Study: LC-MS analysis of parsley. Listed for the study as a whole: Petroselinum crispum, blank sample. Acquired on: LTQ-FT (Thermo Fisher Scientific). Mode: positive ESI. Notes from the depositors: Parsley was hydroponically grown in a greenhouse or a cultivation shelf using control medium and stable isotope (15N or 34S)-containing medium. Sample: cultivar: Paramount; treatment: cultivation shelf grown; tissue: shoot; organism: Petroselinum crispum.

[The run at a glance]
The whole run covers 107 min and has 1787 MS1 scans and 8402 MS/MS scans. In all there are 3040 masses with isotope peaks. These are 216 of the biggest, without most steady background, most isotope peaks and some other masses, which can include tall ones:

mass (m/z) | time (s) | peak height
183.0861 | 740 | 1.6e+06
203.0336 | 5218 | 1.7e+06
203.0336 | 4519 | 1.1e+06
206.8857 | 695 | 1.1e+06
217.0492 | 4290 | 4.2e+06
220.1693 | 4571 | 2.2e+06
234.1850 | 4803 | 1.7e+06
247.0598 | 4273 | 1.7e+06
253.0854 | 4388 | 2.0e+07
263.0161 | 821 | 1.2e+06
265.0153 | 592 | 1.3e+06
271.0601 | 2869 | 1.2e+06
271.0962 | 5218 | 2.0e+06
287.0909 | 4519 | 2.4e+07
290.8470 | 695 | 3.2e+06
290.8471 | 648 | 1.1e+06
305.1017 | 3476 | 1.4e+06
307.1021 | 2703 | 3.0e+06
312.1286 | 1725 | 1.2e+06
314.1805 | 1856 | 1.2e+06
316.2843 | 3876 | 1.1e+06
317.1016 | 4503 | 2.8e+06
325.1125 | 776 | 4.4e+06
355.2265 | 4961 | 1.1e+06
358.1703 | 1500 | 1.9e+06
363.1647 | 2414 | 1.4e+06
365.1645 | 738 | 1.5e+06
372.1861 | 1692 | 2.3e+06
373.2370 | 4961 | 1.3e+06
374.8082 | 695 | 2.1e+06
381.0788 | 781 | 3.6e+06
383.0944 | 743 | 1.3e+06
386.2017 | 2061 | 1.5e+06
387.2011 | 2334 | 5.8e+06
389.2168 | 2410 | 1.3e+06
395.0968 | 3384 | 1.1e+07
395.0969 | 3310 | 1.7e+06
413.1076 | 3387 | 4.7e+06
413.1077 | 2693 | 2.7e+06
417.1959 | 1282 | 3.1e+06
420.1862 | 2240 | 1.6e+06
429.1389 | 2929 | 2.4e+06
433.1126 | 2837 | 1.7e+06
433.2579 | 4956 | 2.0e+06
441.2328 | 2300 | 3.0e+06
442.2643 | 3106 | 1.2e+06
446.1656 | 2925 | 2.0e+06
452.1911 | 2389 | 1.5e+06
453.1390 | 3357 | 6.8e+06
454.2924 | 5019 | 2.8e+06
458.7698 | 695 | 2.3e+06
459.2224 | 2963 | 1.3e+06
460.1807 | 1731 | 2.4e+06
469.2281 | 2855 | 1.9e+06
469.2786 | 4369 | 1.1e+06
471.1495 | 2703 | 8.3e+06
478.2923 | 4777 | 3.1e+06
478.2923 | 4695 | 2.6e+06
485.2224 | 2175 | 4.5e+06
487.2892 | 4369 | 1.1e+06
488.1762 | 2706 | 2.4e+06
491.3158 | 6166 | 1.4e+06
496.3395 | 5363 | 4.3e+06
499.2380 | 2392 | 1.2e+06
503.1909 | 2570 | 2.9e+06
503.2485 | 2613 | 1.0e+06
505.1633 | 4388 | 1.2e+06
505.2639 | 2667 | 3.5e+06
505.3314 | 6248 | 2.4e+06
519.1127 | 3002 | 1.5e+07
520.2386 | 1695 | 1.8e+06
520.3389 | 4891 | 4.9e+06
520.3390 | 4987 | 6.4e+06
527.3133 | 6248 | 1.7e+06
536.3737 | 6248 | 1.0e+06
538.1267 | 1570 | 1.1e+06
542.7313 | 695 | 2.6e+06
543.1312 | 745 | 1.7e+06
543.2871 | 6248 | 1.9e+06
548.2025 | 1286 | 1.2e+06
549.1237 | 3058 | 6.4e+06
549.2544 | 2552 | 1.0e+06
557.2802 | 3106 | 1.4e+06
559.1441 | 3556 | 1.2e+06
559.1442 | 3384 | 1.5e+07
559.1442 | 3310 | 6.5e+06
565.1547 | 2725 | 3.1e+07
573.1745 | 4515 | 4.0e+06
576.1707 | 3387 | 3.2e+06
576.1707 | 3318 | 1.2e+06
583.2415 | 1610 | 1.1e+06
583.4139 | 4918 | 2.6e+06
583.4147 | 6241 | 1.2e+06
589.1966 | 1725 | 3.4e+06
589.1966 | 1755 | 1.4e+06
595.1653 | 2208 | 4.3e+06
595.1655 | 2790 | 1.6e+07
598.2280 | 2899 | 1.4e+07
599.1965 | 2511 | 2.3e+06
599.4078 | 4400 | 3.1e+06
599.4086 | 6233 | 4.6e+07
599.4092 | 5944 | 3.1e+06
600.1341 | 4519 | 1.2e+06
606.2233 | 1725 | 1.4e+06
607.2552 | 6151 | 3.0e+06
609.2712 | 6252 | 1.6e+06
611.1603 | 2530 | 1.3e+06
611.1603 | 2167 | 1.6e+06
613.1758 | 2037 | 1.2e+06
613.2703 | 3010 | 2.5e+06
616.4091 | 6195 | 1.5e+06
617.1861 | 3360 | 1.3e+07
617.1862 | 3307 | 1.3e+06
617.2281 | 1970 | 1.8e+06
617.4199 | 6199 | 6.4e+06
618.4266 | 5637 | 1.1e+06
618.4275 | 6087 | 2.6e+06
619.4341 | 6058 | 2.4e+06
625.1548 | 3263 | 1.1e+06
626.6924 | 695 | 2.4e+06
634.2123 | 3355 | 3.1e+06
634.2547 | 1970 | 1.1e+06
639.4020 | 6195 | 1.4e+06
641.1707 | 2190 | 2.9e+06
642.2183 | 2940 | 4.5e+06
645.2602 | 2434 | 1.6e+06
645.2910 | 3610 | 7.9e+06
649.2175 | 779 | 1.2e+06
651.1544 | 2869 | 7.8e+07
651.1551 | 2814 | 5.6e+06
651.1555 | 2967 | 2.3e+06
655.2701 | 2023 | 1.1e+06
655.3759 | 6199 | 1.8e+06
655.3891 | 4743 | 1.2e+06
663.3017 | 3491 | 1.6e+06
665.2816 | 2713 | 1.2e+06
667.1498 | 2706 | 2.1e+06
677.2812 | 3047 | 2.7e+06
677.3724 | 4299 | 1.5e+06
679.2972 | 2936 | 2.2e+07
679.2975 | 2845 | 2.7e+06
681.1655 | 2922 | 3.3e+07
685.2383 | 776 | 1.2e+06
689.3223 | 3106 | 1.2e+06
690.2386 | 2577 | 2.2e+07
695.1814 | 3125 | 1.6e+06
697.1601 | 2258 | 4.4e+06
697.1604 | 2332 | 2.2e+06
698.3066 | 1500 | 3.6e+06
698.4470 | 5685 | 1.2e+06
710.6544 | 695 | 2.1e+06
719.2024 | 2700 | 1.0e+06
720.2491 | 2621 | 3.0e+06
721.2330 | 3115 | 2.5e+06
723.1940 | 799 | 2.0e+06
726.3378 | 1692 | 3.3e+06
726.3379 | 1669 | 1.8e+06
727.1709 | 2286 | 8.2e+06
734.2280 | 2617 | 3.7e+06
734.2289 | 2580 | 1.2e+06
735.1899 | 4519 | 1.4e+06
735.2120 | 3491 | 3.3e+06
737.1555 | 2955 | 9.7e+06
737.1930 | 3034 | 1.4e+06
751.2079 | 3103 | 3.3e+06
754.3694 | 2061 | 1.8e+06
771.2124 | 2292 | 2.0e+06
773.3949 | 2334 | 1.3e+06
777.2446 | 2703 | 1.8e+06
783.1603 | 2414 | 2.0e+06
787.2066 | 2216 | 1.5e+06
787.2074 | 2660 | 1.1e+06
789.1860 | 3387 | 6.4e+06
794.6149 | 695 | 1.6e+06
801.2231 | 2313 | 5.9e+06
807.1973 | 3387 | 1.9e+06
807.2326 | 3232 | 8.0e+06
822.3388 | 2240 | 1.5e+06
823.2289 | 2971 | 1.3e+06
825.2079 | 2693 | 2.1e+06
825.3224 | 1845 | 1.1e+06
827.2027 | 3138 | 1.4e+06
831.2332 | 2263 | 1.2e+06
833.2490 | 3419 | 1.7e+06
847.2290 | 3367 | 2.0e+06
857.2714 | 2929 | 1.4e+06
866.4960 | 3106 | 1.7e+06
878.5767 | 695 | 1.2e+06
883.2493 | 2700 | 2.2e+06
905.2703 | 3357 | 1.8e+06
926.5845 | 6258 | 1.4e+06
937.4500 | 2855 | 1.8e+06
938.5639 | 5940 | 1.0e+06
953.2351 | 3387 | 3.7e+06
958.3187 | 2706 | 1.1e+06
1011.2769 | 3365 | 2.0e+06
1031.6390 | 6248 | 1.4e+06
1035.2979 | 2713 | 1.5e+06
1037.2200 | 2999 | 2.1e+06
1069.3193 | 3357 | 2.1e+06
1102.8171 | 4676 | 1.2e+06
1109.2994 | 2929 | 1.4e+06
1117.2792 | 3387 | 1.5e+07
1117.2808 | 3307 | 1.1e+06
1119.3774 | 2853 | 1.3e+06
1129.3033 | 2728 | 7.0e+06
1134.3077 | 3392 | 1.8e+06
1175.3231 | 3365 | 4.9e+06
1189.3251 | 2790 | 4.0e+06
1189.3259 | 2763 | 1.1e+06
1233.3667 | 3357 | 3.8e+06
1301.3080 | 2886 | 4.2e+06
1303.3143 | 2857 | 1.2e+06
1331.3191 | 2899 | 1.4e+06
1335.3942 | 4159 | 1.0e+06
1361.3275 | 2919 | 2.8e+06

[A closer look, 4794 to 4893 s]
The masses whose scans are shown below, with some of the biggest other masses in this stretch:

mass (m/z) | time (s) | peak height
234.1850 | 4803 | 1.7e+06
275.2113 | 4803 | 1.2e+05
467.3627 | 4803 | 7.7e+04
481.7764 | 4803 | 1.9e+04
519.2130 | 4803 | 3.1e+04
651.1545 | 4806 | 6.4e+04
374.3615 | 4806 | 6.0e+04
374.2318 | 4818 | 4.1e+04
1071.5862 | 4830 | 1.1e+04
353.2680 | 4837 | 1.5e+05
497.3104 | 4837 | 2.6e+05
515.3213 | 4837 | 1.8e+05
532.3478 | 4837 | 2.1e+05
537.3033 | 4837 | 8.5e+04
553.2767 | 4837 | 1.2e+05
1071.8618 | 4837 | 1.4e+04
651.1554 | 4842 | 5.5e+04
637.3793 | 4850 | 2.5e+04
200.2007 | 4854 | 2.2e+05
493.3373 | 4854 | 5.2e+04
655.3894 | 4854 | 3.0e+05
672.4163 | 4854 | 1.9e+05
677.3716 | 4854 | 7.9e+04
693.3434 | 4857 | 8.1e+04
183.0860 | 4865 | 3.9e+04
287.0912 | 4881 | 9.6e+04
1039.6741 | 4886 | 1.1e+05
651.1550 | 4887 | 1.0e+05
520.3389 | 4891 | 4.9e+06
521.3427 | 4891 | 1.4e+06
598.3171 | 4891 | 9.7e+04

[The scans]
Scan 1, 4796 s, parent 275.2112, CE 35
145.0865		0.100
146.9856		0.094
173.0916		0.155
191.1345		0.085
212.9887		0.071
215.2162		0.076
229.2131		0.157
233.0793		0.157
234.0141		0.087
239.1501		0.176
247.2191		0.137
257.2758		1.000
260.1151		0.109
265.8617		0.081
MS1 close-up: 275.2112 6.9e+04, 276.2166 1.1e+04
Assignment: No confident formula. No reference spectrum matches.

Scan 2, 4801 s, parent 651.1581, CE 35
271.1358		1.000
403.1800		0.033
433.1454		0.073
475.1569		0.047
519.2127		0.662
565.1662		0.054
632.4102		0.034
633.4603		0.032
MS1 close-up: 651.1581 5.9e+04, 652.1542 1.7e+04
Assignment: Best ion formula, uncertain: C29H31O17+. A better scan would help confirm this. Much of the strong signal is not assigned to this ion.

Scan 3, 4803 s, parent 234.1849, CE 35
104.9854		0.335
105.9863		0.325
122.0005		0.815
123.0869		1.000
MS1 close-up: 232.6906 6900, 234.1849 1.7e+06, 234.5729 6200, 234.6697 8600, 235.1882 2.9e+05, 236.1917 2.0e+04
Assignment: Best ion formula, uncertain: C15H24NO+. Much of the strong signal is not assigned to this ion.

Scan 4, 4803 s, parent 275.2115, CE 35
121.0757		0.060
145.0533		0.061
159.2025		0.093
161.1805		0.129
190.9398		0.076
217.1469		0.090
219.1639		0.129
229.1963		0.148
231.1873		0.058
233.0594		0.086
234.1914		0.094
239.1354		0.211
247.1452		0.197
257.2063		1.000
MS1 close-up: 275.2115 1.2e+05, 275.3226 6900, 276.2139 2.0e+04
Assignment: Best ion formula, uncertain: C17H27N2O+. Much of the strong signal is not assigned to this ion.

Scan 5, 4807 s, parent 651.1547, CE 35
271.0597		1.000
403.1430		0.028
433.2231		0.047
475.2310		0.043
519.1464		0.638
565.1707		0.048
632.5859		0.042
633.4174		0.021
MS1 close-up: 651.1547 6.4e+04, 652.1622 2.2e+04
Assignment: The ion is C29H31O17+. A better scan would help confirm this. Estimated probability 0.98.
Fragment ions: m/z 271.0597 C15H11O5+

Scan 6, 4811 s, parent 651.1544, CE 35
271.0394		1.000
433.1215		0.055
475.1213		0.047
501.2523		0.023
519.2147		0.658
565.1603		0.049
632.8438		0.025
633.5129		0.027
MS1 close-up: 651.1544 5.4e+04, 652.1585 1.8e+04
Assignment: The ion is C29H31O17+. A better scan would help confirm this. Estimated probability 0.98.

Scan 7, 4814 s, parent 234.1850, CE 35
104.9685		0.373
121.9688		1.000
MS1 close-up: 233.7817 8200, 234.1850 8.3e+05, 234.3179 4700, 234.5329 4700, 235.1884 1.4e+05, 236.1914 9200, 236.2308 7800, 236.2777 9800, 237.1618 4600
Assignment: Best ion formula, uncertain: C15H24NO+. A better scan would help confirm this. Much of the strong signal is not assigned to this ion.

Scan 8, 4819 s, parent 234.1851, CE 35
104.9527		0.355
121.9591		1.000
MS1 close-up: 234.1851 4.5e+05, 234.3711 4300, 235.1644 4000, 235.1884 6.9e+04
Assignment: Best ion formula, uncertain: C15H24NO+. A better scan would help confirm this. Much of the strong signal is not assigned to this ion.

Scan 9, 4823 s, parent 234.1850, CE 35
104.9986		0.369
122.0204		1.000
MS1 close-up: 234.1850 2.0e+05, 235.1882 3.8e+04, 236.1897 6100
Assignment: Best ion formula, uncertain: C15H24NO+. A better scan would help confirm this. Much of the strong signal is not assigned to this ion.

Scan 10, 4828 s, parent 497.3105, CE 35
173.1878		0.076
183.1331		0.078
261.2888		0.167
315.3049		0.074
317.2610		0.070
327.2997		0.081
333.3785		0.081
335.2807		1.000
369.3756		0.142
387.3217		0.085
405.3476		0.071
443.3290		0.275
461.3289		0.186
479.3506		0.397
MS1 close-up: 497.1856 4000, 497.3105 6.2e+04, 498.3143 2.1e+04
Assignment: Best ion formula, uncertain: C27H45O8+. Much of the strong signal is not assigned to this ion.

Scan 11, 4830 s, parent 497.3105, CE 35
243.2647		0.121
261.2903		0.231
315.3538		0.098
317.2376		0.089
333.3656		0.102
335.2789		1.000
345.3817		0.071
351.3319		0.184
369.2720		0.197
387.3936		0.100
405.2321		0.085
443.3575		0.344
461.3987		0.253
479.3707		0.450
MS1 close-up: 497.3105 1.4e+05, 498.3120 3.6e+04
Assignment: Best ion formula, uncertain: C27H45O8+. Much of the strong signal is not assigned to this ion.

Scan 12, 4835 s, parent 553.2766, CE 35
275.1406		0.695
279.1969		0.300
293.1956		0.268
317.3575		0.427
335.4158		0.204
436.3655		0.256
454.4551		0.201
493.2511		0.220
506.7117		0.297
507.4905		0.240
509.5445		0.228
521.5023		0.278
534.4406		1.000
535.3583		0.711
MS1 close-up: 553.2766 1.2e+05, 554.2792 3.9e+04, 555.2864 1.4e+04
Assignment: Best ion formula, uncertain: C30H42NaO8+. Much of the strong signal is not assigned to this ion.

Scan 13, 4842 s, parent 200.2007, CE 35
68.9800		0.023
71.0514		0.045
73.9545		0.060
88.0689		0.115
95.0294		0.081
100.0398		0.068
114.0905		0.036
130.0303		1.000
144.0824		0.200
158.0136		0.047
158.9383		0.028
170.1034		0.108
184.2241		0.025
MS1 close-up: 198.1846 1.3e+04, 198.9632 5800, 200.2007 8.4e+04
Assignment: Best ion formula, uncertain: C12H26NO+. Much of the strong signal is not assigned to this ion.

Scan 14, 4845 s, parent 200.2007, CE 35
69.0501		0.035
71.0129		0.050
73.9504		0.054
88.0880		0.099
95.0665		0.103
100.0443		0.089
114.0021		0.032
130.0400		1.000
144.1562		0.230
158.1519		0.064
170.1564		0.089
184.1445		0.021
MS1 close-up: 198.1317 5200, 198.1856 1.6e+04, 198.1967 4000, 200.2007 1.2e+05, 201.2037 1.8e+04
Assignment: Best ion formula, uncertain: C12H26NO+. Much of the strong signal is not assigned to this ion.

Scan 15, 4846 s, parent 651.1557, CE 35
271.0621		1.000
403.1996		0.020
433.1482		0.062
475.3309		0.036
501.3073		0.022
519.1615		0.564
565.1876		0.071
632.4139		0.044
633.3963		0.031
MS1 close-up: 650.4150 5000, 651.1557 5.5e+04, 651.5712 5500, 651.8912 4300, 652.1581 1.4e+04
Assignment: Tentative formulas, best first: C37H26F3N2O4S+, score 0.29. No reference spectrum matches.

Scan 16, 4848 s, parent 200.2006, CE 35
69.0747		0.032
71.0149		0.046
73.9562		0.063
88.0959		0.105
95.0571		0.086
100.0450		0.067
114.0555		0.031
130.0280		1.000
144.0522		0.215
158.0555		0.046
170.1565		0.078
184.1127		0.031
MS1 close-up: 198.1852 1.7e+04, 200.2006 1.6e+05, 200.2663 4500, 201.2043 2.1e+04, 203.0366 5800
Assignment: Best ion formula, uncertain: C12H26NO+. A better scan would help confirm this. Much of the strong signal is not assigned to this ion.

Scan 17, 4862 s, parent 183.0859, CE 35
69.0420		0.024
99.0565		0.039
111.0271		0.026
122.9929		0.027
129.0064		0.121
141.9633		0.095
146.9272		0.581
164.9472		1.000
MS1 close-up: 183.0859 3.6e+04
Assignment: Reads as inorganic or metal-containing ion. A better scan would help confirm this. Estimated probability 0.78.

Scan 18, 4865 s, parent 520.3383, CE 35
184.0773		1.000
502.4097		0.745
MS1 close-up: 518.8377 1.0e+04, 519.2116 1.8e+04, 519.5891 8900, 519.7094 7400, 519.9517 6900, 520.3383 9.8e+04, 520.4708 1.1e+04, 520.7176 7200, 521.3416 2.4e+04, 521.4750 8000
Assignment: Best ion formula, uncertain: C26H51NO7P+. A better scan would help confirm this.

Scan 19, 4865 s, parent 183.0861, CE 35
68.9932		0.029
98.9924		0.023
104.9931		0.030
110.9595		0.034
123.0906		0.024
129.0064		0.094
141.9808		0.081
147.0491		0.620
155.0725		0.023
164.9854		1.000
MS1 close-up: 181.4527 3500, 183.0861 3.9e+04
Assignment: Reads as inorganic or metal-containing ion. A better scan would help confirm this. Estimated probability 0.78.

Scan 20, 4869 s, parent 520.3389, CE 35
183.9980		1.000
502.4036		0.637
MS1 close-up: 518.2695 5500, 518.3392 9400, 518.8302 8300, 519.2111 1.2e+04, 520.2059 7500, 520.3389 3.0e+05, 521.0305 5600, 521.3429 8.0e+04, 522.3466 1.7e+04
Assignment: Best ion formula, uncertain: C26H51NO7P+. A better scan would help confirm this. Much of the strong signal is not assigned to this ion.

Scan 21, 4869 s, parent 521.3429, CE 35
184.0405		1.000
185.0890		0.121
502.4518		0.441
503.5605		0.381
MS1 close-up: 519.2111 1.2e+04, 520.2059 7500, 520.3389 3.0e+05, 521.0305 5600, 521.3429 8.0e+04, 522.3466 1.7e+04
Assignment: Best ion formula, uncertain: C26H51NO7P+. What was isolated is the M+1 isotope of that ion.

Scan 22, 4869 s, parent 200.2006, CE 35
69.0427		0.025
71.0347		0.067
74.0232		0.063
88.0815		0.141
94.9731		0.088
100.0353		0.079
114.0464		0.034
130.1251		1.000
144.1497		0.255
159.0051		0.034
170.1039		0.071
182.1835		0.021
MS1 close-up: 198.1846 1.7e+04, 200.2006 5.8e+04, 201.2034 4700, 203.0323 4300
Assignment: Best ion formula, uncertain: C12H26NO+. A better scan would help confirm this. Much of the strong signal is not assigned to this ion.

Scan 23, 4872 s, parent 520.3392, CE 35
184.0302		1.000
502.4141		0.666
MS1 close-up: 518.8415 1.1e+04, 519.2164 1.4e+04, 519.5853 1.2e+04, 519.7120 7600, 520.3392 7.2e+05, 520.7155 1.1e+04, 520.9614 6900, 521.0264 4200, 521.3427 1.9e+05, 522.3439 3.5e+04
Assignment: Best ion formula, uncertain: C26H51NO7P+. A better scan would help confirm this. Estimated probability 0.75.

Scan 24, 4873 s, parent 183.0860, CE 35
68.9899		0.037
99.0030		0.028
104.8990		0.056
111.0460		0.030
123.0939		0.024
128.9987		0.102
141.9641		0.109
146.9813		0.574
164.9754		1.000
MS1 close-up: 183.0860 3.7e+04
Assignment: Reads as inorganic or metal-containing ion. A better scan would help confirm this. Estimated probability 0.78.

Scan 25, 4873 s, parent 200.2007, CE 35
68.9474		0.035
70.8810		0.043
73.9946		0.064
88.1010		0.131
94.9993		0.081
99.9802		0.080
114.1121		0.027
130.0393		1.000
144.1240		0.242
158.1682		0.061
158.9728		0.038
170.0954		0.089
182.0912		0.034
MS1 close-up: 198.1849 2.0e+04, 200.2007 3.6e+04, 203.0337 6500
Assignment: Best ion formula, uncertain: C12H26NO+. Much of the strong signal is not assigned to this ion.

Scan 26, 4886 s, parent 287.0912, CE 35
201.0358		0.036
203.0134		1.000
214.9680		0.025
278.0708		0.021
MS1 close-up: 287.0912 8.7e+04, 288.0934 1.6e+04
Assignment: Tentative formulas, best first: C16H15O5+, score 0.84. If right, neutral C16H14O5, [M+H]+. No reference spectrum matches.

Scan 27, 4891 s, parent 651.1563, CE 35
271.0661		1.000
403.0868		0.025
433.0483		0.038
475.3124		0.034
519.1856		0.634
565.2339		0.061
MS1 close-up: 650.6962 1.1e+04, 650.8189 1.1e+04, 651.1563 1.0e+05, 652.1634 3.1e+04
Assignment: Tentative formulas, best first: C29H31O17+, score 0.84. If right, neutral C29H30O17, [M+H]+. If C29H31O17+: fragments: 519.1856 C26H31O11+, 271.0661 C8H15O10+. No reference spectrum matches.

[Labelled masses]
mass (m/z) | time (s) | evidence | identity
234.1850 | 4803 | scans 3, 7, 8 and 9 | tentatively C15H24NO+ (the spectrum may be mixed)
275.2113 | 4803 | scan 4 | tentatively C17H27N2O+ (the spectrum may be mixed)
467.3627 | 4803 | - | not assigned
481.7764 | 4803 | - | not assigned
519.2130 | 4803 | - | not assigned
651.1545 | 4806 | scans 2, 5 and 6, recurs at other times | tentatively C29H31O17+ (the spectrum may be mixed) (perhaps background, or a peak's tail)
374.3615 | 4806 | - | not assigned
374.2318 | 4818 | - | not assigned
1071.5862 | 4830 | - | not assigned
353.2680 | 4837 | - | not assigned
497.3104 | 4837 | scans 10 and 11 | tentatively C27H45O8+ (the spectrum may be mixed)
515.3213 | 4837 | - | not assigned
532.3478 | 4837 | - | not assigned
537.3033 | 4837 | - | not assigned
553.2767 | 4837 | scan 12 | tentatively C30H42NaO8+ (the spectrum may be mixed)
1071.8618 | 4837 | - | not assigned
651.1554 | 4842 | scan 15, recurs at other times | not assigned (perhaps background, or a peak's tail)
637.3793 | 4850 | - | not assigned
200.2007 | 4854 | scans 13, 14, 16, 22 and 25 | tentatively C12H26NO+ (the spectrum may be mixed)
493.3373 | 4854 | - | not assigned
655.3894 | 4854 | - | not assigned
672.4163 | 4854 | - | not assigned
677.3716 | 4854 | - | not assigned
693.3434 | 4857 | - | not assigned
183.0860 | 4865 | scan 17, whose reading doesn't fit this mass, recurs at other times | not assigned (perhaps background, or a peak's tail)
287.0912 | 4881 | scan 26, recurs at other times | not assigned (perhaps background, or a peak's tail)
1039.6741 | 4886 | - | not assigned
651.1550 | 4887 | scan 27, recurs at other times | not assigned (perhaps background, or a peak's tail)
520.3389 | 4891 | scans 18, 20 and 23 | tentatively C26H51NO7P+
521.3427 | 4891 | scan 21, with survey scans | probably an isotope peak of 520.3389
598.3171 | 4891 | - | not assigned